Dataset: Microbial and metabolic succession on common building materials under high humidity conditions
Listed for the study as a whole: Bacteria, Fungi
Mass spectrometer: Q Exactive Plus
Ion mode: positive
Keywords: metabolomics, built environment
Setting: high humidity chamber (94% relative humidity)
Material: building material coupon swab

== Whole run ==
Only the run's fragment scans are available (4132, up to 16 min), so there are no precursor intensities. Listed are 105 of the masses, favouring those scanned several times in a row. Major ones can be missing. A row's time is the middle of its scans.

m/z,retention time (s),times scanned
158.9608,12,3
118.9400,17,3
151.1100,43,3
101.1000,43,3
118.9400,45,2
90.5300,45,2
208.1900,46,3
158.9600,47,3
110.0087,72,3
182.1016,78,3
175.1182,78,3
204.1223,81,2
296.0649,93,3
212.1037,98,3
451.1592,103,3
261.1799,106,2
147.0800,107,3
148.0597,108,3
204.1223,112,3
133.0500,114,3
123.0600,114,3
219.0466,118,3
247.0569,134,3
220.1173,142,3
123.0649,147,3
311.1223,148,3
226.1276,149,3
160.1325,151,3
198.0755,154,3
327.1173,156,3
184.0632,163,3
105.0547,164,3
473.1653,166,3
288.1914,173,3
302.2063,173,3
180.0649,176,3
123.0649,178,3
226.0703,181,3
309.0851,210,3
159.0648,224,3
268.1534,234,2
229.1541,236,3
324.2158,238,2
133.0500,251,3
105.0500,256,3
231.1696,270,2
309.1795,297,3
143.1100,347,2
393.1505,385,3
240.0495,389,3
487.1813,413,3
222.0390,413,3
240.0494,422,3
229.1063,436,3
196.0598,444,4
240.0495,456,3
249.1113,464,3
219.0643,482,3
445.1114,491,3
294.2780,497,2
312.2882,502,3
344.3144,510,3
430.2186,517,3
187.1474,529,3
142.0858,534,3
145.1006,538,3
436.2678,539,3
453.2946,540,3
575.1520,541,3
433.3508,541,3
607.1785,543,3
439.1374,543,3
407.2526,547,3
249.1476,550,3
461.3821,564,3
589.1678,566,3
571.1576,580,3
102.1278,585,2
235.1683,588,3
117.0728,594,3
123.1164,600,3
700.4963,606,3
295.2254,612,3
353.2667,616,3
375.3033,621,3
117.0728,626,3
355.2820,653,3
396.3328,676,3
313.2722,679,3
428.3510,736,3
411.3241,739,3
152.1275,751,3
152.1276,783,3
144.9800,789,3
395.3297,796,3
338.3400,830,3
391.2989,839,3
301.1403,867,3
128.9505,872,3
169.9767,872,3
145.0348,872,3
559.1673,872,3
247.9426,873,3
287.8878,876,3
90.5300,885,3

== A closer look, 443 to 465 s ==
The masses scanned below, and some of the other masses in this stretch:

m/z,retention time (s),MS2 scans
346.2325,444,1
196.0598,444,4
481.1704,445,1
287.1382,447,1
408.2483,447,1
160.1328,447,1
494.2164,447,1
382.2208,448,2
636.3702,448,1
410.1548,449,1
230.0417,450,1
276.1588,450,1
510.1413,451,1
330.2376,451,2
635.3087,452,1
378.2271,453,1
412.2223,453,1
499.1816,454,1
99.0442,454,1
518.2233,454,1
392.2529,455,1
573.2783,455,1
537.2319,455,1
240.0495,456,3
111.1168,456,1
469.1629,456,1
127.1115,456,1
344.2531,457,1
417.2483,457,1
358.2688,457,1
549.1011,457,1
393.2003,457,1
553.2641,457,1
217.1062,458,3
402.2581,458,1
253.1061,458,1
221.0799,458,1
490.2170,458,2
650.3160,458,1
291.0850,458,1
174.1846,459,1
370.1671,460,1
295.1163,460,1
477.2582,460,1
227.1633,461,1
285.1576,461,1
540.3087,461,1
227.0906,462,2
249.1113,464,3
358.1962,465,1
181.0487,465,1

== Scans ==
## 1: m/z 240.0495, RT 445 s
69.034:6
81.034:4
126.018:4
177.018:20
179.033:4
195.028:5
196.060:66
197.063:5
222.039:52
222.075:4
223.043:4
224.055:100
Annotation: Tentative composition C10H10NO6+.
Ranked candidates for C10H9NO6 [M+H]+: 0.18 DCPG, NC(C(=O)O)c1ccc(C(=O)O)c(C(=O)O)c1 | 0.82 something else
Assigned peaks: 69.034 = C4H5O+ (C6H5NO5 lost) | 81.034 = C5H5O+ (C5H5NO5 lost) | 126.018 = C5H4NO3+ (C5H6O3 lost) | 177.018 = C9H5O4+ (CH5NO2 lost) | 179.033 = C9H7O4+ (CH3NO2 lost) | 195.028 = C9H7O5+ (CH3NO lost) | 196.060 = C9H10NO4+ (CO2 lost) | 222.039 = C10H8NO5+ (H2O lost)

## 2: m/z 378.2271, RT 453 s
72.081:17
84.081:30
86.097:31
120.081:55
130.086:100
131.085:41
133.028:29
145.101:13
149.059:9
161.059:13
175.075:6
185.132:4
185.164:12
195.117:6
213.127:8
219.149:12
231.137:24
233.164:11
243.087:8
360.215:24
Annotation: Tentative composition C21H32NO5+.
Assigned peaks: 72.081 = C4H10N+ | 84.081 = C5H10N+ | 86.097 = C5H12N+ | 120.081 = C8H10N+ | 130.086 = C6H12NO2+ | 131.085 = C10H11+ | 133.028 = C8H5O2+ | 145.101 = C11H13+ | 149.059 = C9H9O2+ | 161.059 = C10H9O2+ | 175.075 = C11H11O2+ | 185.132 = C14H17+ (C7H15NO5 lost) | 195.117 = C15H15+ | 213.127 = C15H17O+ (C6H15NO4 lost) | 231.137 = C15H19O2+ (C6H13NO3 lost) | 360.215 = C21H30NO4+ (H2O lost)

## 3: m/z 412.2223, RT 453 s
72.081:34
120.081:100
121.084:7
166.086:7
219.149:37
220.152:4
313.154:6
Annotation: C23H30N3O4+; most likely C23H29N3O4 as [M+H]+. No structure assigned.
Assigned peaks: 72.081 = C4H10N+ | 120.081 = C8H10N+ | 166.086 = C9H12NO2+ | 219.149 = C13H19N2O+ (C10H11NO3 lost) | 313.154 = C18H21N2O3+ (C5H9NO lost)

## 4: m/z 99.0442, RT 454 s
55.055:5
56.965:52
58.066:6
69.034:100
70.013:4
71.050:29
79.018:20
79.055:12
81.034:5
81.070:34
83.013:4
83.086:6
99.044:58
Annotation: Tentative composition C5H7O2+.
Assigned peaks: 55.055 = C4H7+ (CO2 lost) | 69.034 = C4H5O+ (CH2O lost) | 71.050 = C4H7O+ (CO lost) | 81.034 = C5H5O+ (H2O lost) | 83.013 = C4H3O2+ (CH4 lost) | 99.044 = C5H7O2+ precursor

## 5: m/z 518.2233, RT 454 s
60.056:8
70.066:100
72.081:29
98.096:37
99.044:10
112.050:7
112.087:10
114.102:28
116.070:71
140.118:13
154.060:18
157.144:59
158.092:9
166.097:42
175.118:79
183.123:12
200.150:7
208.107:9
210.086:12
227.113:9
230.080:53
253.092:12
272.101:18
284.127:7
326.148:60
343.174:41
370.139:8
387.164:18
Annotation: Low-mass fragments fit 166.097 C8H12N3O+, 158.092 C6H12N3O2+, 157.144 C7H17N4+, 154.060 C6H8N3O2+, 140.118 C7H14N3+, 116.070 C5H10NO2+, 114.102 C5H12N3+, 112.087 C5H10N3+, 112.050 C4H6N3O+, 99.044 C5H7O2+, 98.096 C6H12N+, 72.081 C4H10N+, 70.066 C4H8N+. Formula: undetermined. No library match.

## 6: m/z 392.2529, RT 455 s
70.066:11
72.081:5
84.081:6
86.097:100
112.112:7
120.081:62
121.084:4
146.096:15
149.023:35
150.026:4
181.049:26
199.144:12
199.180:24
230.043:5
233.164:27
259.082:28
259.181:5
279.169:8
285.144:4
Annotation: C21H34N3O4+; most likely C21H33N3O4 as [M+H]+. No structure assigned.
Ranked candidates for C21H33N3O4 [M+H]+: 0.11 Leu-Leu-Phe, CC(C)CC(N)C(=O)NC(CC(C)C)C(=O)NC(Cc1ccccc1)C(=O)O | 0.03 Leu-Phe-Leu, CC(C)CC(N)C(=O)NC(Cc1ccccc1)C(=O)NC(CC(C)C)C(=O)O | 0.86 something else
Assigned peaks: 70.066 = C4H8N+ | 72.081 = C4H10N+ | 84.081 = C5H10N+ | 86.097 = C5H12N+ | 112.112 = C7H14N+ | 120.081 = C8H10N+ | 146.096 = C10H12N+ | 149.023 = C8H5O3+ | 181.049 = C9H9O4+ | 199.144 = C10H19N2O2+ (C11H15NO2 lost) | 199.180 = C11H23N2O+ (C10H11NO3 lost) | 233.164 = C14H21N2O+ (C7H13NO3 lost) | 259.181 = C16H23N2O+ (C5H11NO3 lost) | 279.169 = C15H23N2O3+ (C6H11NO lost)

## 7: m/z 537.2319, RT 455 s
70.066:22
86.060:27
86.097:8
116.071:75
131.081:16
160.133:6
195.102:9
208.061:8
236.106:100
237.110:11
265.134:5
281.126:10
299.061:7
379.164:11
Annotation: Low-mass fragments fit 160.133 C8H18NO2+, 131.081 C5H11N2O2+, 116.071 C5H10NO2+, 86.097 C5H12N+, 86.060 C4H8NO+, 70.066 C4H8N+. Formula: undetermined. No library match.

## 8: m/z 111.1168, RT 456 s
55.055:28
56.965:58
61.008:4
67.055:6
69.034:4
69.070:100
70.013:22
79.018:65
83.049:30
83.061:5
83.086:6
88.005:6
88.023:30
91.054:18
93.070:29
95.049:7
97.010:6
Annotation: The ion is C8H15+. A better scan would help confirm this.

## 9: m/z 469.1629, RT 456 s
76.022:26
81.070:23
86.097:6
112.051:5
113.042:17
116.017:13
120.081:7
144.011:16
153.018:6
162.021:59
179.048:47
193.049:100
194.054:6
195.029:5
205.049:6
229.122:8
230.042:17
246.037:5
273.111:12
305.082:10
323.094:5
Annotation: Low-mass fragments fit 120.081 C8H10N+, 86.097 C5H12N+, 81.070 C6H9+. Formula candidates: C21H29N2O8S+ 0.14. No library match.

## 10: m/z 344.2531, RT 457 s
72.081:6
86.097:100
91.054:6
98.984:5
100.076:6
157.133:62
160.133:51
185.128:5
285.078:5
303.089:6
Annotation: C17H34N3O4+; most likely C17H33N3O4 as [M+H]+. No structure assigned. Class: Polypeptides.
Assigned peaks: 72.081 = C4H10N+ | 86.097 = C5H12N+ | 91.054 = C7H7+ | 100.076 = C5H10NO+ | 157.133 = C8H17N2O+ (C9H17NO3 lost) | 160.133 = C8H18NO2+ (C9H16N2O2 lost) | 185.128 = C9H17N2O2+ (C8H17NO2 lost)

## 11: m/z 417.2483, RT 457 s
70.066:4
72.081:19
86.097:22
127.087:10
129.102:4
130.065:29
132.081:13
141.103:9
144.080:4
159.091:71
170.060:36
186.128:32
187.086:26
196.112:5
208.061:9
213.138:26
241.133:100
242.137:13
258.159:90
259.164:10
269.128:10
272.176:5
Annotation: Tentatively CCC(C)C(NC(=O)C(NC(=O)C(N)Cc1c[nH]c2ccccc12)C(C)C)C(=O)O or a related isomer (C22H32N4O4, [M+H]+).
Ranked candidates for C22H32N4O4 [M+H]+: 0.37 CCC(C)C(NC(=O)C(NC(=O)C(N)Cc1c[nH]c2ccccc12)C(C)C)C(=O)O | 0.17 CC(C)CC(NC(=O)C(NC(=O)C(N)Cc1c[nH]c2ccccc12)C(C)C)C(=O)O | 0.46 something else
Assigned peaks: 70.066 = C4H8N+ | 72.081 = C4H10N+ | 86.097 = C5H12N+ | 127.087 = C6H11N2O+ | 129.102 = C6H13N2O+ | 130.065 = C9H8N+ | 132.081 = C9H10N+ | 141.103 = C7H13N2O+ | 144.080 = C10H10N+ | 159.091 = C10H11N2+ | 170.060 = C11H8NO+ | 186.128 = C13H16N+ | 187.086 = C11H11N2O+ | 196.112 = C14H14N+ | 208.061 = C10H10NO4+ | 213.138 = C14H17N2+ | 241.133 = C15H17N2O+ (C7H16N2O3 lost) | 258.159 = C15H20N3O+ (C7H13NO3 lost) | 269.128 = C16H17N2O2+ (C6H16N2O2 lost) | 272.176 = C16H22N3O+ (C6H11NO3 lost)

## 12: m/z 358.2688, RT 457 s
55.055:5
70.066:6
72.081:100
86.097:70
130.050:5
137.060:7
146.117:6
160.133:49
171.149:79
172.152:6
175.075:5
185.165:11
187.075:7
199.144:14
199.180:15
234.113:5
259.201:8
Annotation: C18H36N3O4+; most likely C18H35N3O4 as [M+H]+. No structure assigned.
Ranked candidates for C18H35N3O4 [M+H]+: 0.07 CCOC(=O)C(CC(C)C)NC(=O)C(NC(=O)C(N)C(C)C)C(C)C (in silico) | 0.03 CCOC(=O)C(NC(=O)C(NC(=O)C(N)C(C)C)C(C)C)C(C)CC (in silico) | 0.90 something else
Assigned peaks: 55.055 = C4H7+ | 70.066 = C4H8N+ | 72.081 = C4H10N+ | 86.097 = C5H12N+ | 130.050 = C5H8NO3+ | 137.060 = C8H9O2+ | 146.117 = C7H16NO2+ | 160.133 = C8H18NO2+ (C10H18N2O2 lost) | 171.149 = C9H19N2O+ (C9H17NO3 lost) | 175.075 = C11H11O2+ | 185.165 = C10H21N2O+ (C8H15NO3 lost) | 187.075 = C12H11O2+ | 199.144 = C10H19N2O2+ (C8H17NO2 lost) | 199.180 = C11H23N2O+ (C7H13NO3 lost) | 259.201 = C13H27N2O3+ (C5H9NO lost)

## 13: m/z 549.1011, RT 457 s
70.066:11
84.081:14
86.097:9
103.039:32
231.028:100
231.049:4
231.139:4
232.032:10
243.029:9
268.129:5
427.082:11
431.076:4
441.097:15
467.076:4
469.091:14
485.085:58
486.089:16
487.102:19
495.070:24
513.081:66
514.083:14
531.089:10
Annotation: Losses from the precursor: 2 H2O to 513.081, 3 H2O to 495.070, CH2O2 + H2O to 485.085. Low-mass fragments fit 103.039 C4H7O3+, 86.097 C5H12N+, 84.081 C5H10N+, 70.066 C4H8N+. Formula: undetermined. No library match.

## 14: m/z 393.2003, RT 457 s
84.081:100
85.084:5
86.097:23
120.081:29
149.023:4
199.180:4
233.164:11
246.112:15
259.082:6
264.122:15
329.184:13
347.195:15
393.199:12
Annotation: C20H29N2O6+; most likely C20H28N2O6 as [M+H]+. No structure assigned.
Assigned peaks: 84.081 = C5H10N+ | 86.097 = C5H12N+ | 120.081 = C8H10N+ | 149.023 = C8H5O3+ | 199.180 = C11H23N2O+ (C9H6O5 lost) | 233.164 = C14H21N2O+ (C6H8O5 lost) | 246.112 = C14H16NO3+ (C6H13NO3 lost) | 264.122 = C14H18NO4+ (C6H11NO2 lost) | 329.184 = C19H25N2O3+ (CH2O2 + H2O lost) | 347.195 = C19H27N2O4+ (CH2O2 lost) | 393.199 = C20H29N2O6+ precursor

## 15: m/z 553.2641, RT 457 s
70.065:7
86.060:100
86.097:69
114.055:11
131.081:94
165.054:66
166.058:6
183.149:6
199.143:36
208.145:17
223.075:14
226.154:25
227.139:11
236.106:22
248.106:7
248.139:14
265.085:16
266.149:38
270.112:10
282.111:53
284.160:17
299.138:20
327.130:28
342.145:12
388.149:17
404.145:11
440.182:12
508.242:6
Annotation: C29H37N4O7+; most likely C29H36N4O7 as [M+H]+. No structure assigned.
Assigned peaks: 70.065 = C4H8N+ | 86.060 = C4H8NO+ | 86.097 = C5H12N+ | 114.055 = C5H8NO2+ | 131.081 = C5H11N2O2+ | 165.054 = C9H9O3+ | 183.149 = C10H19N2O+ | 199.143 = C10H19N2O2+ | 208.145 = C11H18N3O+ | 223.075 = C15H11O2+ | 226.154 = C11H20N3O2+ | 227.139 = C11H19N2O3+ | 236.106 = C16H14NO+ | 248.106 = C17H14NO+ | 248.139 = C13H18N3O2+ | 265.085 = C17H13O3+ | 266.149 = C13H20N3O3+ | 270.112 = C16H16NO3+ | 284.160 = C13H22N3O4+ | 299.138 = C17H19N2O3+ | 327.130 = C13H19N4O6+ | 342.145 = C18H20N3O4+ | 388.149 = C19H22N3O6+ (C10H15NO lost) | 404.145 = C19H22N3O7+ (C10H15N lost) | 440.182 = C23H26N3O6+ (C6H11NO lost) | 508.242 = C28H34N3O6+ (CH3NO lost)

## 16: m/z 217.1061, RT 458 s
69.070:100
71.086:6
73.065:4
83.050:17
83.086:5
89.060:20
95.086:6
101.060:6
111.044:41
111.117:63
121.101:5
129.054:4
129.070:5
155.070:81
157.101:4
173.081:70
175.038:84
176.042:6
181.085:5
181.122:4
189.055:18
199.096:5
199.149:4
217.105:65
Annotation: Low-mass fragments fit 155.070 C8H11O3+, 111.117 C8H15+, 111.044 C6H7O2+, 101.060 C5H9O2+, 95.086 C7H11+, 89.060 C4H9O2+, 83.050 C5H7O+, 71.086 C5H11+, 69.070 C5H9+. Formula: undetermined. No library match.

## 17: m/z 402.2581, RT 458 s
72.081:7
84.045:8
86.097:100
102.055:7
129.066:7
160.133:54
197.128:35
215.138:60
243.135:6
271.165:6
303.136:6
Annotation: C19H36N3O6+; most likely C19H35N3O6 as [M+H]+. No structure assigned. Class: Polypeptides.
Assigned peaks: 72.081 = C4H10N+ | 84.045 = C4H6NO+ | 86.097 = C5H12N+ | 102.055 = C4H8NO2+ | 129.066 = C5H9N2O2+ | 160.133 = C8H18NO2+ | 197.128 = C10H17N2O2+ | 215.138 = C10H19N2O3+ (C9H17NO3 lost) | 243.135 = C11H19N2O4+ (C8H17NO2 lost) | 271.165 = C13H23N2O4+ (C6H13NO2 lost)

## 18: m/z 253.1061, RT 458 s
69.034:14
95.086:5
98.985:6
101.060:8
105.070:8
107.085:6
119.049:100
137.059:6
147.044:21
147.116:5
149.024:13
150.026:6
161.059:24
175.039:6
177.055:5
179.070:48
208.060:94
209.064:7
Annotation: C13H17O5+; most likely C13H16O5 as [M+H]+. No structure assigned.
Assigned peaks: 69.034 = C4H5O+ (C9H12O4 lost) | 95.086 = C7H11+ (C6H6O5 lost) | 101.060 = C5H9O2+ (C8H8O3 lost) | 105.070 = C8H9+ (C5H8O5 lost) | 107.085 = C8H11+ (C5H6O5 lost) | 119.049 = C8H7O+ (C5H10O4 lost) | 137.059 = C8H9O2+ (C5H8O3 lost) | 147.044 = C9H7O2+ (C4H10O3 lost) | 147.116 = C11H15+ (C2H2O5 lost) | 149.024 = C8H5O3+ (C5H12O2 lost) | 161.059 = C10H9O2+ (C3H8O3 lost) | 175.039 = C10H7O3+ | 177.055 = C10H9O3+ (C3H8O2 lost) | 179.070 = C10H11O3+ (C3H6O2 lost)

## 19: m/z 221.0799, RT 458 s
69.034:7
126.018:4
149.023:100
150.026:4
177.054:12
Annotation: The ion is C12H13O4+.
Assigned peaks: 69.034 = C4H5O+ (C8H8O3 lost) | 149.023 = C8H5O3+ (C4H8O lost) | 177.054 = C10H9O3+ (C2H4O lost)

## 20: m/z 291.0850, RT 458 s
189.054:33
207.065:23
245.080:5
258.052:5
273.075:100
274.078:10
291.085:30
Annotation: C15H15O6+; most likely C15H14O6 as [M+H]+. No structure assigned.
Assigned peaks: 189.054 = C11H9O3+ (C4H6O3 lost) | 207.065 = C11H11O4+ (C4H4O2 lost) | 245.080 = C14H13O4+ (CH2O2 lost) | 273.075 = C15H13O5+ (H2O lost) | 291.085 = C15H15O6+ precursor

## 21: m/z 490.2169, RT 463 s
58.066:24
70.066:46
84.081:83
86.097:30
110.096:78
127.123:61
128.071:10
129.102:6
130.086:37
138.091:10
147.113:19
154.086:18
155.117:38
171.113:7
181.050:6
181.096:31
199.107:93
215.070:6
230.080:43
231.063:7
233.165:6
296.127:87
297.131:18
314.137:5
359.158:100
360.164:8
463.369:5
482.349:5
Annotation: Low-mass fragments fit 154.086 C8H12NO2+, 147.113 C6H15N2O2+, 138.091 C8H12NO+, 129.102 C6H13N2O+, 128.071 C6H10NO2+, 127.123 C7H15N2+, 110.096 C7H12N+, 86.097 C5H12N+, 84.081 C5H10N+, 70.066 C4H8N+, 58.066 C3H8N+. Formula candidates: C24H32N3O8+ 0.33. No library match.

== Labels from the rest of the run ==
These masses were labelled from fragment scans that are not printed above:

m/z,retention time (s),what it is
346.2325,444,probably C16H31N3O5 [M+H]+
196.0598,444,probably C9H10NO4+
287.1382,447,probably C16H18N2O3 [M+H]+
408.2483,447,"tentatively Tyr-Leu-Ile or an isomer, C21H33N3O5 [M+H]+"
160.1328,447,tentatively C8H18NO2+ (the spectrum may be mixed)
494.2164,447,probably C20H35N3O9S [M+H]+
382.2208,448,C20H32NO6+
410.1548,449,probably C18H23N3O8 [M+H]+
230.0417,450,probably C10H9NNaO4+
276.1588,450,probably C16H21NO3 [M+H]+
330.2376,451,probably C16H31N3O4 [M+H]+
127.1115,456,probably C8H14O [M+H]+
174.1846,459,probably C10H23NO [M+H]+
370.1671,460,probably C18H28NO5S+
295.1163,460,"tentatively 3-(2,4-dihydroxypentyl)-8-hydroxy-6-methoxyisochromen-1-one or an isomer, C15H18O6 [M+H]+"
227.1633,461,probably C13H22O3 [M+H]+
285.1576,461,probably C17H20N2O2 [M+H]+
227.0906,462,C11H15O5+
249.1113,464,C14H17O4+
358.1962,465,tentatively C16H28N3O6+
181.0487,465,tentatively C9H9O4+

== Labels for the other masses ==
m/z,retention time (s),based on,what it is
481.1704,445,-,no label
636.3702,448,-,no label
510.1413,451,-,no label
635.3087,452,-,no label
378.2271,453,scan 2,tentatively C21H32NO5+
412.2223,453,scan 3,probably C23H29N3O4 [M+H]+
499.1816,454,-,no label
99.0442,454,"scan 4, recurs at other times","tentatively C5H7O2+ (perhaps background, or a peak's tail)"
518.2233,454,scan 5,no label
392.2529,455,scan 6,probably C21H33N3O4 [M+H]+
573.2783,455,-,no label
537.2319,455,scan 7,no label
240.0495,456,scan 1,tentatively C10H10NO6+
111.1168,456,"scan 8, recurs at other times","probably C8H15+ (perhaps background, or a peak's tail)"
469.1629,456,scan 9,no label
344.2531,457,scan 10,probably C17H33N3O4 [M+H]+
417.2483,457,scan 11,"tentatively CCC(C)C(NC(=O)C(NC(=O)C(N)Cc1c[nH]c2ccccc12)C(C)C)C(=O)O or an isomer, C22H32N4O4 [M+H]+"
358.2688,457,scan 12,probably C18H35N3O4 [M+H]+
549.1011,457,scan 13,no label
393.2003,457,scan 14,probably C20H28N2O6 [M+H]+
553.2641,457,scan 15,probably C29H36N4O7 [M+H]+
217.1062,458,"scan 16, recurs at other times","no label (perhaps background, or a peak's tail)"
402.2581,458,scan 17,probably C19H35N3O6 [M+H]+
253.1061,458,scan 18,probably C13H16O5 [M+H]+
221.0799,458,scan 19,C12H13O4+
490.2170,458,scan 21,no label
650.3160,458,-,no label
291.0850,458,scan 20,probably C15H14O6 [M+H]+
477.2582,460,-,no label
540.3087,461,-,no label